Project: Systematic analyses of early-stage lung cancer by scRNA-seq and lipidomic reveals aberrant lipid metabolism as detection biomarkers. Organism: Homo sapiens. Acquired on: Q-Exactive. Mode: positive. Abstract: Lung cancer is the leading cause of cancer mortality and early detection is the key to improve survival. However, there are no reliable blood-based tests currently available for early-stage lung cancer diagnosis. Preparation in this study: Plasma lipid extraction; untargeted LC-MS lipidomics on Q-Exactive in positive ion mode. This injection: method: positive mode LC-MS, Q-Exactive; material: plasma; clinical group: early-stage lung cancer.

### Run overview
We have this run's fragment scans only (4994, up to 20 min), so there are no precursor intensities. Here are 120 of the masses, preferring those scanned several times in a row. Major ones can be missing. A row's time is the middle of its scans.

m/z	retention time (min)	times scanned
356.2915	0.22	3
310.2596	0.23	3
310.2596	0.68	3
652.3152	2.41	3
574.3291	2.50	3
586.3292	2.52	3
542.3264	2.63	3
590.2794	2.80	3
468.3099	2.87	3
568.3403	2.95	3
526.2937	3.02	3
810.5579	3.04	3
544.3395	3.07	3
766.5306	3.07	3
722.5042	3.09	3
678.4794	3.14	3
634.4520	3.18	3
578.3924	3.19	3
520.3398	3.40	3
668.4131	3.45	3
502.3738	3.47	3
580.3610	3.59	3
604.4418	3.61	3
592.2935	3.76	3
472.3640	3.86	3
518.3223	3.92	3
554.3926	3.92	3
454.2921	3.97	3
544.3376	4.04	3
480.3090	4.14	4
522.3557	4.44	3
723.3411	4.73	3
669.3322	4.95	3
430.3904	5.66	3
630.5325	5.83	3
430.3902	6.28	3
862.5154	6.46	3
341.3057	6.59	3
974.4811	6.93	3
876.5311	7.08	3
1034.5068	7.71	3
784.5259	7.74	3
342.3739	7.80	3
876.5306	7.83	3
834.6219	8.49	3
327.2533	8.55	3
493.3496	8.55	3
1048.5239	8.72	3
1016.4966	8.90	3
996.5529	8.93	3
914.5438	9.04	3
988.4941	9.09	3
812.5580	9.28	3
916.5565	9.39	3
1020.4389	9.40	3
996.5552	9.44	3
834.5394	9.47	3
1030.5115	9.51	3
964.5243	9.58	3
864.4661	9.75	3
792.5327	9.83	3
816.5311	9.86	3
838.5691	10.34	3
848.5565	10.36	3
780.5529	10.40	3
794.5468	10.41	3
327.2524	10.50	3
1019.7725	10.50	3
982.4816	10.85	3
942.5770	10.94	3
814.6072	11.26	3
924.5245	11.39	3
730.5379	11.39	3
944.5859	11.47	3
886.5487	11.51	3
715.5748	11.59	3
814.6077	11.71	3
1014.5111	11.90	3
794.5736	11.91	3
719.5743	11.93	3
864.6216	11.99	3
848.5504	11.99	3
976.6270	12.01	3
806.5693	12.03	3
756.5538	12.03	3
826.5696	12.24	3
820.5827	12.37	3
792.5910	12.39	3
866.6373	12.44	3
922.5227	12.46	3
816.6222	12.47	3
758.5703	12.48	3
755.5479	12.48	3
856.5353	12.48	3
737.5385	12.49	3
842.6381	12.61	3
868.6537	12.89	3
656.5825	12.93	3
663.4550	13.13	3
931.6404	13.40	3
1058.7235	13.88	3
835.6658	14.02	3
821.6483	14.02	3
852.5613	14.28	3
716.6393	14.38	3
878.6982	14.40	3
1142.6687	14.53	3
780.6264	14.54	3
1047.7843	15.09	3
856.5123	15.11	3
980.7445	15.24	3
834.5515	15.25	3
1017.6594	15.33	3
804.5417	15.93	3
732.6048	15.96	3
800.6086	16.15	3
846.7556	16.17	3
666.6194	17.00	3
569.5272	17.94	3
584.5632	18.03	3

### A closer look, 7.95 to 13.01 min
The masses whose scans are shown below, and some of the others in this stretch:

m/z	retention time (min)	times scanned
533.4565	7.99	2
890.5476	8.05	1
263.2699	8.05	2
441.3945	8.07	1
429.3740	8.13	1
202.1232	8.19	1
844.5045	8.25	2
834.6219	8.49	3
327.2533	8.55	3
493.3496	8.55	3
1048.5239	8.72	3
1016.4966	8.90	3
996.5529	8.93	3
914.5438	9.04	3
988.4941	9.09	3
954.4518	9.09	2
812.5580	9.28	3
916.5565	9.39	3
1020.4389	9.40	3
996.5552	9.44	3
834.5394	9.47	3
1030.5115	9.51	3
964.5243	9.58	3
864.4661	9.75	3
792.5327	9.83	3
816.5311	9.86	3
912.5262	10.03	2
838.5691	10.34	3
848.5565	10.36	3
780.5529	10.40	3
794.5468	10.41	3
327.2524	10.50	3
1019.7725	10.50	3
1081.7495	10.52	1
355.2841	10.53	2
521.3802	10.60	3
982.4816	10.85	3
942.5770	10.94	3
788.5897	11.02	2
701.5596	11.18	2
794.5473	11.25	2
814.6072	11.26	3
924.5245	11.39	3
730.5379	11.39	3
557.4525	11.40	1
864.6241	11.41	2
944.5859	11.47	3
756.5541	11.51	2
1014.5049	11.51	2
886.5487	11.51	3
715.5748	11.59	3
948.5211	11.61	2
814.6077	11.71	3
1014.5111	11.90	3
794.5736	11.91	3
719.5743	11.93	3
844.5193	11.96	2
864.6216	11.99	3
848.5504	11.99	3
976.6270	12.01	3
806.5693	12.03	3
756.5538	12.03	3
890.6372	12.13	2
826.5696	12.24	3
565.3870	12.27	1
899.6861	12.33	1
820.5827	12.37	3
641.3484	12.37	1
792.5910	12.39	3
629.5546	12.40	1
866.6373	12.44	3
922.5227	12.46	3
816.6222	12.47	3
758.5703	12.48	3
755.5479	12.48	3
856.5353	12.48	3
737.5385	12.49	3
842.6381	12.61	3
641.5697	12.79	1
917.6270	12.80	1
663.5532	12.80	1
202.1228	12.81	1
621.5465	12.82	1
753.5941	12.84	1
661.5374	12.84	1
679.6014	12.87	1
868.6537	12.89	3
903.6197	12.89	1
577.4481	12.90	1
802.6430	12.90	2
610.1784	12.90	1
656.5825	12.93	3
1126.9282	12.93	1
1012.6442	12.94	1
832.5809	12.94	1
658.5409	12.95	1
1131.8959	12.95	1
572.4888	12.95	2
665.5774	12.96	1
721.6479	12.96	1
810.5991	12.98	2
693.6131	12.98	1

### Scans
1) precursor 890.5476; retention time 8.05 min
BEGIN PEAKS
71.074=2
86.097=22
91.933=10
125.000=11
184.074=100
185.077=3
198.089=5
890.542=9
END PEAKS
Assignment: Best ion formula, uncertain: C47H82NNaO11P+. Another ion of the same compound would help confirm this.
Fragment ions: 86.097 C5H12N+

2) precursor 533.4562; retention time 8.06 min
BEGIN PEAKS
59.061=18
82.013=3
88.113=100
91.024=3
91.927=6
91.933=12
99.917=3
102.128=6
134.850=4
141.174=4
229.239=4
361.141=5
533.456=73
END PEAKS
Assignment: Composition C32H62NaO4+; not identified further. Another ion of the same compound would help confirm this. Some main peaks are unassigned, so the spectrum may be mixed.

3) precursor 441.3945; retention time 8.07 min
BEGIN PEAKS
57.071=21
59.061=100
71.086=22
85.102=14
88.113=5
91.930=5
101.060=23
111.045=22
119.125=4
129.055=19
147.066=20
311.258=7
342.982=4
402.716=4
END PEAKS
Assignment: Likely formula C27H52O4 ([M+H]+, ion C27H53O4+).
Chance of each structure for C27H52O4 [M+H]+: CCCCCCCCCCCCCOC(=O)CCCCC(=O)OCCCCCCCC (in silico), p=14%; other, p=86%
Fragment ions: 57.071 C4H9+; 71.086 C5H11+; 85.102 C6H13+; 101.060 C5H9O2+; 111.045 C6H7O2+; 129.055 C6H9O3+; 147.066 C6H11O4+; 311.258 C19H35O3+

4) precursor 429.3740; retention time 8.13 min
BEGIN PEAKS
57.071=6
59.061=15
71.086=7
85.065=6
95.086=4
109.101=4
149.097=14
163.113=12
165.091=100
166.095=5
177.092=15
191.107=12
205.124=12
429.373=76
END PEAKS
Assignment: Best ion formula, uncertain: C29H49O2+. Class: Prenol lipids.
Fragment ions: 57.071 C4H9+; 71.086 C5H11+; 85.065 C5H9O+; 109.101 C8H13+; 149.097 C10H13O+; 163.113 C11H15O+; 165.091 C10H13O2+; 177.092 C11H13O2+; 191.107 C12H15O2+; 205.124 C13H17O2+; 429.373 C29H49O2+ (precursor)

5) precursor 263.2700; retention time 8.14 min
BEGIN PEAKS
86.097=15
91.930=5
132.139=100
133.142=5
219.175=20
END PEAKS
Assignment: Best ion formula, uncertain: C14H35N2O2+.
Fragment ions: 86.097 C5H12N+; 132.139 C7H18NO+

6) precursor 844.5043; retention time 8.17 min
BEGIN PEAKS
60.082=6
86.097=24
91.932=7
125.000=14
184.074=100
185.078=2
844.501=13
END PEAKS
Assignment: Fragments with one fitting formula: 86.097 C5H12N+, 60.082 C3H10N+. No formula scored well. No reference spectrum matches.

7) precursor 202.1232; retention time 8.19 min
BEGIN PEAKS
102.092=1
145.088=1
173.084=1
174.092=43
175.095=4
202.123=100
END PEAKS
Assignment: Tentatively 6-ethoxy-2,4-dimethylquinoline, CCOc1ccc2nc(C)cc(C)c2c1 (C13H15NO, [M+H]+). Class: Quinolines and derivatives.
Chance of each structure for C13H15NO [M+H]+: 6-ethoxy-2,4-dimethylquinoline, CCOc1ccc2nc(C)cc(C)c2c1, p=67%; other, p=33%
Fragment ions: 174.092 C11H12NO+ (C2H4 lost); 202.123 C13H16NO+ (precursor)

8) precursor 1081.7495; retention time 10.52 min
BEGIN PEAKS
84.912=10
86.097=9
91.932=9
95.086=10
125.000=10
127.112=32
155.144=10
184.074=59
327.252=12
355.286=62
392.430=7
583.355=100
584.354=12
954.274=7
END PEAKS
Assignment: Fragments with one fitting formula: 95.086 C7H11+, 86.097 C5H12N+. No formula scored well. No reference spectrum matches.

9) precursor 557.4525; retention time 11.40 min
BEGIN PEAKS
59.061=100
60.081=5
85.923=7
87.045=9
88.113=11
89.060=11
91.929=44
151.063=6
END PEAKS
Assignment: Best ion formula, uncertain: C31H61N2O6+. Another ion of the same compound would help confirm this.
Fragment ions: 59.061 C2H7N2+; 60.081 C3H10N+; 87.045 C4H7O2+; 88.113 C5H14N+

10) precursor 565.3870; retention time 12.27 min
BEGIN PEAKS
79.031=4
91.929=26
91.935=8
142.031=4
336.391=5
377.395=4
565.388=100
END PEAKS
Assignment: Composition C31H58KO6+; not identified further. Another ion of the same compound would help confirm this.

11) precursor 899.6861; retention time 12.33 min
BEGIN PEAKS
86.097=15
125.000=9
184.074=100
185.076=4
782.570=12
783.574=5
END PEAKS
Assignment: Probably PC 42:4;O, C50H92NO9P, as [M+NH4]+.
Fragment ions: 86.097 C5H12N+; 125.000 C2H6O4P+; 782.570 C44H81NO8P+

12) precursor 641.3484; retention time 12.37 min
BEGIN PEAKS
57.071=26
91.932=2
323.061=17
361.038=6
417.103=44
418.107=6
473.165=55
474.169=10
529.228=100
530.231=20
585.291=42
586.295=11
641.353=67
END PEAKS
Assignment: Mass differences fit C4H8 to 585.291. Fragments with one fitting formula: 57.071 C4H9+. No formula scored well. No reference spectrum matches.

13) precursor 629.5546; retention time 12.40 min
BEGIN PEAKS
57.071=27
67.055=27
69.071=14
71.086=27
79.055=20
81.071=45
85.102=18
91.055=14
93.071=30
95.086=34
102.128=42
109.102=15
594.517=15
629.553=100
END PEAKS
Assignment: Best ion formula, uncertain: C39H74NaO4+.
Fragment ions: 57.071 C4H9+; 67.055 C5H7+; 69.071 C5H9+; 71.086 C5H11+; 79.055 C6H7+; 81.071 C6H9+; 85.102 C6H13+; 91.055 C7H7+; 93.071 C7H9+; 95.086 C7H11+; 109.102 C8H13+; 629.553 C39H74NaO4+ (precursor)

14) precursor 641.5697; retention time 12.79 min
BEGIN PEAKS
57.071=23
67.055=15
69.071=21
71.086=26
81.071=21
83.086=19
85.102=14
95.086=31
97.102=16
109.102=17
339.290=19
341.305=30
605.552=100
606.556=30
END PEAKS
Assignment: Best ion formula, uncertain: C39H77O6+.
Fragment ions: 57.071 C4H9+; 67.055 C5H7+; 69.071 C5H9+; 71.086 C5H11+; 81.071 C6H9+; 83.086 C6H11+; 85.102 C6H13+; 95.086 C7H11+; 97.102 C7H13+; 109.102 C8H13+; 339.290 C21H39O3+; 341.305 C21H41O3+; 605.552 C39H73O4+ (2 H2O lost)

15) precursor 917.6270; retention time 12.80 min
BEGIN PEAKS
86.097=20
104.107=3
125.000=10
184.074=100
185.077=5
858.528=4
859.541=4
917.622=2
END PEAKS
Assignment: Best ion formula, uncertain: C48H90N2O12P+. A better scan would help confirm this.
Fragment ions: 86.097 C5H12N+; 917.622 C48H90N2O12P+ (precursor)

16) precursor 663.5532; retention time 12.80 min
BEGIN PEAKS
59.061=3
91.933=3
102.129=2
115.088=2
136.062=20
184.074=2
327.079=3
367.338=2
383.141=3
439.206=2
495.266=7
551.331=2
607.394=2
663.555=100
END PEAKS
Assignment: Fragments with one fitting formula: 115.088 C5H11N2O+, 102.129 C6H16N+, 59.061 C2H7N2+. No formula scored well. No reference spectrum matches.

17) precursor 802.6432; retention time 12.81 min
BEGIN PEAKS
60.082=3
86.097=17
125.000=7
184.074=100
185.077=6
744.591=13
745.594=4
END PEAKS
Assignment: Tentatively the lipid SM 39:3;O3 (C44H85N2O7P, [M+NH4]+).
Fragment ions: 86.097 C5H12N+; 744.591 C42H83NO7P+ (C2H6N2 lost)

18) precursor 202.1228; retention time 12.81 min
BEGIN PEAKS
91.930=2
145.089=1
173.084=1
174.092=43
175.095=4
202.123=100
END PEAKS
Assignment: Tentatively 6-ethoxy-2,4-dimethylquinoline, CCOc1ccc2nc(C)cc(C)c2c1 (C13H15NO, [M+H]+).
Chance of each structure for C13H15NO [M+H]+: 6-ethoxy-2,4-dimethylquinoline, CCOc1ccc2nc(C)cc(C)c2c1, p=66%; other, p=34%
Fragment ions: 174.092 C11H12NO+ (C2H4 lost); 202.123 C13H16NO+ (precursor)

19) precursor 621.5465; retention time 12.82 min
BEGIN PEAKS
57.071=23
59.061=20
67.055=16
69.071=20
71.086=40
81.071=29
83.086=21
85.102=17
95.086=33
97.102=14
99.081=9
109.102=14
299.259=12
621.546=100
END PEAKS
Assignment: Best ion formula, uncertain: C39H73O5+.
Fragment ions: 57.071 C4H9+; 67.055 C5H7+; 69.071 C5H9+; 71.086 C5H11+; 81.071 C6H9+; 83.086 C6H11+; 85.102 C6H13+; 95.086 C7H11+; 97.102 C7H13+; 99.081 C6H11O+; 109.102 C8H13+; 299.259 C18H35O3+; 621.546 C39H73O5+ (precursor)

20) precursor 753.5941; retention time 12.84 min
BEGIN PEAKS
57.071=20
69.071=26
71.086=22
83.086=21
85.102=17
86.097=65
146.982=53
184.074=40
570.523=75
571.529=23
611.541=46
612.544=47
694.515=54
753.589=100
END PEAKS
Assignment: Probably SM 36:1;O2, C41H83N2O6P, as [M+Na]+.
Fragment ions: 57.071 C4H9+; 69.071 C5H9+; 71.086 C5H11+; 83.086 C6H11+; 85.102 C6H13+; 86.097 C5H12N+; 612.544 C35H76NNaO3P+; 694.515 C38H74NNaO6P+ (C3H9N lost); 753.589 C41H83N2NaO6P+ (precursor)

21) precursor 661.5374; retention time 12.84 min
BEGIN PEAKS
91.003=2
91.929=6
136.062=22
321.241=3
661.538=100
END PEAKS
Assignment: Best ion formula, uncertain: C39H74NaO6+. A better scan would help confirm this.

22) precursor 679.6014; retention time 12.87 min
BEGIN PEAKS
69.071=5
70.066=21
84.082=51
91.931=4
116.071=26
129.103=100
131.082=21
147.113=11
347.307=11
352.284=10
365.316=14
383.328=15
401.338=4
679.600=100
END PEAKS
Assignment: Best ion formula, uncertain: C41H79N2O5+. Class: Carboxylic acids and derivatives. A better scan would help confirm this.
Chance of each structure for C41H78N2O5 [M+H]+: CCCCCCCCCC=CCCCCCCCC(=O)OC(CCCCCCCC)CCCCCCCC(=O)NC(CCCN)C(=O)O, p=8%; CCCCCCCCC=CCCCCCCCC(=O)OC(CCCCCCCCCCCCCCC)CC(=O)NC(CCCN)C(=O)O (in silico), p=4%; other, p=88%
Fragment ions: 69.071 C5H9+; 70.066 C4H8N+; 84.082 C5H10N+; 116.071 C5H10NO2+; 129.103 C6H13N2O+; 131.082 C5H11N2O2+; 147.113 C6H15N2O2+; 347.307 C22H39N2O+; 352.284 C21H38NO3+; 365.316 C22H41N2O2+; 383.328 C22H43N2O3+; 401.338 C22H45N2O4+; 679.600 C41H79N2O5+ (precursor)

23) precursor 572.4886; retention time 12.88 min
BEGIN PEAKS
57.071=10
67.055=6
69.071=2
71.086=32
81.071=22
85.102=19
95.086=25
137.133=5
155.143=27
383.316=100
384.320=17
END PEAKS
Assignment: [M+NH4]+ of TG 30:0, C33H62O6 (rule-based lipid annotation).
Fragment ions: 57.071 C4H9+; 67.055 C5H7+; 71.086 C5H11+; 81.071 C6H9+; 85.102 C6H13+; 95.086 C7H11+; 137.133 C10H17+; 155.143 C10H19O+; 383.316 C23H43O4+

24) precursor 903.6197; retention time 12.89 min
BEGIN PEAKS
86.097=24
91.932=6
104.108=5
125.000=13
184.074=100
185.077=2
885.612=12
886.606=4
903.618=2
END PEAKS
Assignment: Mass differences fit H2O to 885.612. Fragments with one fitting formula: 86.097 C5H12N+. No formula scored well. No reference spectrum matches.

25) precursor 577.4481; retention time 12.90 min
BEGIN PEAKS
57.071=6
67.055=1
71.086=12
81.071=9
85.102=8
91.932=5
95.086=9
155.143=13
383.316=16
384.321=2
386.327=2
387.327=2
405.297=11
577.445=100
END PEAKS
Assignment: Appears at about the same time as scan 23, and the two masses fit one molecule, C33H62O6, as [M+NH4]+ there and [M+Na]+ here. So this ion is probably C33H62NaO6+.
Fragment ions: 57.071 C4H9+; 67.055 C5H7+; 71.086 C5H11+; 81.071 C6H9+; 85.102 C6H13+; 95.086 C7H11+; 155.143 C10H19O+; 387.327 C24H44NaO2+; 405.297 C23H42NaO4+; 577.445 C33H62NaO6+ (precursor)

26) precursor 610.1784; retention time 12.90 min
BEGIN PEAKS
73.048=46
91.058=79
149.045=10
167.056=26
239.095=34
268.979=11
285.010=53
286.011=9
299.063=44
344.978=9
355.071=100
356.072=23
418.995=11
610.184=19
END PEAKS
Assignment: Likely siloxane background ion.

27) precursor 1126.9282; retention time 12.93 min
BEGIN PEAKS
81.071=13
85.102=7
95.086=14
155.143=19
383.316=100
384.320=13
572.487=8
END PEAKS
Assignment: Fragments with one fitting formula: 95.086 C7H11+, 85.102 C6H13+, 81.071 C6H9+. No formula scored well. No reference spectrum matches.

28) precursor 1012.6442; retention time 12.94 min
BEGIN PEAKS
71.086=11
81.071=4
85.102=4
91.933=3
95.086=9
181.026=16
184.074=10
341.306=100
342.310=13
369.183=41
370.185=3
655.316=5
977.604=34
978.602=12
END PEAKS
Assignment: Fragments with one fitting formula: 95.086 C7H11+, 71.086 C5H11+. No formula scored well. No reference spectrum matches.

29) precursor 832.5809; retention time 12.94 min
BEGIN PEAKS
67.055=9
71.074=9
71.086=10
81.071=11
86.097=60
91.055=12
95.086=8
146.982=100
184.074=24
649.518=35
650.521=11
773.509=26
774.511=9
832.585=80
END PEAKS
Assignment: Likely formula C46H84NO8P ([M+Na]+, ion C46H84NNaO8P+).
Fragment ions: 67.055 C5H7+; 71.086 C5H11+; 81.071 C6H9+; 86.097 C5H12N+; 91.055 C7H7+; 95.086 C7H11+; 146.982 C2H5NaO4P+; 773.509 C43H75NaO8P+ (C3H9N lost); 832.585 C46H84NNaO8P+ (precursor)

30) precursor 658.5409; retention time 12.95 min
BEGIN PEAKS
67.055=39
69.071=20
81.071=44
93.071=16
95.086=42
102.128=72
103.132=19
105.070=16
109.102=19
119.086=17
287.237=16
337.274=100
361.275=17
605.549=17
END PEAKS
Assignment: Composition C41H72NO5+; not identified further. Class: Glycerolipids.
Fragment ions: 67.055 C5H7+; 69.071 C5H9+; 81.071 C6H9+; 93.071 C7H9+; 95.086 C7H11+; 105.070 C8H9+; 109.102 C8H13+; 119.086 C9H11+; 287.237 C20H31O+; 337.274 C21H37O3+; 361.275 C23H37O3+

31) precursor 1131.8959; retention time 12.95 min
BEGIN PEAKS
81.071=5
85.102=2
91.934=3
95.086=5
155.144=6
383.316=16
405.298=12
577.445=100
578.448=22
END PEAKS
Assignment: Elutes with scan 23, and the two masses fit one molecule, C33H62O6, as [M+NH4]+ there and [2M+Na]+ here. That would make the ion C66H124NaO12+.

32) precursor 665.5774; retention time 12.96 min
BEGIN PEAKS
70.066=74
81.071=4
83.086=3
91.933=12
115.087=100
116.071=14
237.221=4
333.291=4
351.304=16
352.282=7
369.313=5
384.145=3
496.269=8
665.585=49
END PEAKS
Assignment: Likely formula C40H76N2O5 ([M+H]+, ion C40H77N2O5+). Class: Carboxylic acids and derivatives.
Chance of each structure for C40H76N2O5 [M+H]+: CCCCCCCCCC=CCCCCCCCC(=O)OC(CCCCCCCC)CCCCCCC(=O)NC(CCCN)C(=O)O, p=13%; CCCCCCCCCCCCCC(CC(=O)NC(CCCN)C(=O)O)OC(=O)CCCCCCCCCC1CC1CCCCCC, p=7%; CCCCCCCCCC=CC(CCCCCCC(=O)NC(CCCN)C(=O)O)OC(=O)CCCCCCCCCCCCCCC, p=5%; CCCCCCCCC=CCCCC(CCCCCCCC(=O)NC(CCCN)C(=O)O)OC(=O)CCCCCCCCCCCC, p=4%; CCCCCCCCCC=CCCCCCCCC(=O)OC(CCCCCCC)CCCCCCCC(=O)NC(CCCN)C(=O)O (in silico), p=4%; other, p=67%
Fragment ions: 70.066 C4H8N+; 115.087 C5H11N2O+; 116.071 C5H10NO2+; 369.313 C21H41N2O3+; 665.585 C40H77N2O5+ (precursor)

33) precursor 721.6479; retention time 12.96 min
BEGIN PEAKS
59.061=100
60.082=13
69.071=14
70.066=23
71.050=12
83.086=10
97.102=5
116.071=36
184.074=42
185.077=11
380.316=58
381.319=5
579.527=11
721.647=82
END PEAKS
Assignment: Fragments with one fitting formula: 116.071 C5H10NO2+, 97.102 C7H13+, 83.086 C6H11+, 70.066 C4H8N+, 69.071 C5H9+, 60.082 C3H10N+, 59.061 C2H7N2+. Commonly read as 70.066 (proline immonium), though other structures fit. No formula scored well. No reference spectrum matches.

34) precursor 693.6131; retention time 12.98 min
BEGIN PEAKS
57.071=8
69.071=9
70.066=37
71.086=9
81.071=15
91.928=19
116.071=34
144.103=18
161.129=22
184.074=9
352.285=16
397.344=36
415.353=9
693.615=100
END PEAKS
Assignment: Best ion formula, uncertain: C42H81N2O5+. The call may need more than this one scan.
Fragment ions: 57.071 C4H9+; 69.071 C5H9+; 70.066 C4H8N+; 71.086 C5H11+; 81.071 C6H9+; 116.071 C5H10NO2+; 144.103 C7H14NO2+; 161.129 C7H17N2O2+; 352.285 C21H38NO3+; 397.344 C23H45N2O3+; 415.353 C23H47N2O4+; 693.615 C42H81N2O5+ (precursor)

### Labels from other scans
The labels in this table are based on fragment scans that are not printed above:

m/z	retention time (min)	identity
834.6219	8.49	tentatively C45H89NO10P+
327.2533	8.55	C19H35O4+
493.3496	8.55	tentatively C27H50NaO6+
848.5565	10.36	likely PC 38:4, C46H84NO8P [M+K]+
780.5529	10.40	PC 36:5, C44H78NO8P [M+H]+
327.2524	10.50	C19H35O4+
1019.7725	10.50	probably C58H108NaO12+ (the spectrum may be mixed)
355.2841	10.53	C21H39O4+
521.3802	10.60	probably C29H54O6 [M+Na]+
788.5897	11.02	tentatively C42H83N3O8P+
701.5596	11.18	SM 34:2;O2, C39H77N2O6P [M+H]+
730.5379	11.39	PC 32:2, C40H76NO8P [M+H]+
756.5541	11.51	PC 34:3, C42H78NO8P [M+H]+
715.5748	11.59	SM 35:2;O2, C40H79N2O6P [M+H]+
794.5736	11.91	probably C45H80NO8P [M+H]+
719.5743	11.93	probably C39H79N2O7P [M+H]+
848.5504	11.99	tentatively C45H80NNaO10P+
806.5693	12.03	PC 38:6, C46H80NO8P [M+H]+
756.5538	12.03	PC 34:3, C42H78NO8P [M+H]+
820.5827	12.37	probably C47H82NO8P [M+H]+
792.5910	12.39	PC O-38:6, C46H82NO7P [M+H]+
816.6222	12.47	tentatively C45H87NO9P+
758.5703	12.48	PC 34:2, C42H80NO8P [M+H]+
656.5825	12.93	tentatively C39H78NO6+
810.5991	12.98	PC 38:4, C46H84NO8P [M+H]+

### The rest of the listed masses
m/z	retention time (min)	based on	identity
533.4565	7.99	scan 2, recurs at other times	probably C32H62NaO4+ (the spectrum may be mixed) (perhaps background, or a peak's tail)
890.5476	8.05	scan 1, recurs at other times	tentatively C47H82NNaO11P+ (perhaps background, or a peak's tail)
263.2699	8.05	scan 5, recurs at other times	tentatively C14H35N2O2+ (perhaps background, or a peak's tail)
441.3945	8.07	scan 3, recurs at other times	probably C27H52O4 [M+H]+ (perhaps background, or a peak's tail)
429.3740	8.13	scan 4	tentatively C29H49O2+
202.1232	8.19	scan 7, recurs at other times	tentatively 6-ethoxy-2,4-dimethylquinoline, C13H15NO [M+H]+ (perhaps background, or a peak's tail)
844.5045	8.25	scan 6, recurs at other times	unknown (perhaps background, or a peak's tail)
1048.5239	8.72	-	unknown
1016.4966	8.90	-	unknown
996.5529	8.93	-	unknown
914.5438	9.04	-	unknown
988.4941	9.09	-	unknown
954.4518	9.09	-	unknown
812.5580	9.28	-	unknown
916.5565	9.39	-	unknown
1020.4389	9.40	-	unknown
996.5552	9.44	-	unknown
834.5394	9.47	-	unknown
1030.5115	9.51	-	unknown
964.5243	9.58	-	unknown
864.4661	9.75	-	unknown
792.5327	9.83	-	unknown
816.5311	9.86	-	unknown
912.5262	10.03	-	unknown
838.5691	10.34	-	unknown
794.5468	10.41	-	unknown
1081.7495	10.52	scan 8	unknown
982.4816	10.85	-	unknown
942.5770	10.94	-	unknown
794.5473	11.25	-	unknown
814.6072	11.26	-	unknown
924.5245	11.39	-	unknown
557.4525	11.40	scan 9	tentatively C31H61N2O6+
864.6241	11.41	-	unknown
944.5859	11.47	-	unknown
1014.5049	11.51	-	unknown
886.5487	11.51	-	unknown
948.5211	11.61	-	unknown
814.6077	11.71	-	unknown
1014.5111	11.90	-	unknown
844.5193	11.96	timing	probably [M+K]+ of the molecule that gives 806.5693 (PC 38:6)
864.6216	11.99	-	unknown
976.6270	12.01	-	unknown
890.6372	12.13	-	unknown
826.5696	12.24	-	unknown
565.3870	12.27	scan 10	probably C31H58KO6+
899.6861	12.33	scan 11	likely PC 42:4;O, C50H92NO9P [M+NH4]+
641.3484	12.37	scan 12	unknown
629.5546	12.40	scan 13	tentatively C39H74NaO4+
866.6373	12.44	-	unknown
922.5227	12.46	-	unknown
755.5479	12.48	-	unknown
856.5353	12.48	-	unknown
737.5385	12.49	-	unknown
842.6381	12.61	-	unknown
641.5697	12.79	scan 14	tentatively C39H77O6+
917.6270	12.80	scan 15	tentatively C48H90N2O12P+
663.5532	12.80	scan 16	unknown
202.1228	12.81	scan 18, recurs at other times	tentatively 6-ethoxy-2,4-dimethylquinoline, C13H15NO [M+H]+ (perhaps background, or a peak's tail)
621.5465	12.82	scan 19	tentatively C39H73O5+
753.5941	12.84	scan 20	likely SM 36:1;O2, C41H83N2O6P [M+Na]+
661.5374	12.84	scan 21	tentatively C39H74NaO6+
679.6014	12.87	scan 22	tentatively C41H79N2O5+
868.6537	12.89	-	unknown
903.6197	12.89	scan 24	unknown
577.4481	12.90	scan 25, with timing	probably [M+Na]+ of the molecule that gives 572.4888 (TG 30:0)
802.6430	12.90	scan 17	tentatively SM 39:3;O3, C44H85N2O7P [M+NH4]+
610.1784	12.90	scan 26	probably a siloxane background ion
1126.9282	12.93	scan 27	unknown
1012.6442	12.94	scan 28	unknown
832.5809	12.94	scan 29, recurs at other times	probably C46H84NO8P [M+Na]+ (perhaps background, or a peak's tail)
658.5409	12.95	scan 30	C41H72NO5+
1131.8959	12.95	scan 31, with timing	probably [2M+Na]+ of the molecule that gives 572.4888 (TG 30:0)
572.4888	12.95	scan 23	TG 30:0, C33H62O6 [M+NH4]+
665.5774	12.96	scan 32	probably C40H76N2O5 [M+H]+
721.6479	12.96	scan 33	unknown
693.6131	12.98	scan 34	tentatively C42H81N2O5+

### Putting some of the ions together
- At 12.03 min, 2 masses probably come from one molecule, PC 38:6 (C46H80NO8P): 806.5693 [M+H]+ and 844.5193 [M+K]+.
- At 12.95 min, 3 masses probably come from one molecule, TG 30:0 (C33H62O6): 572.4888 [M+NH4]+, 577.4481 [M+Na]+ and 1131.8959 [2M+Na]+.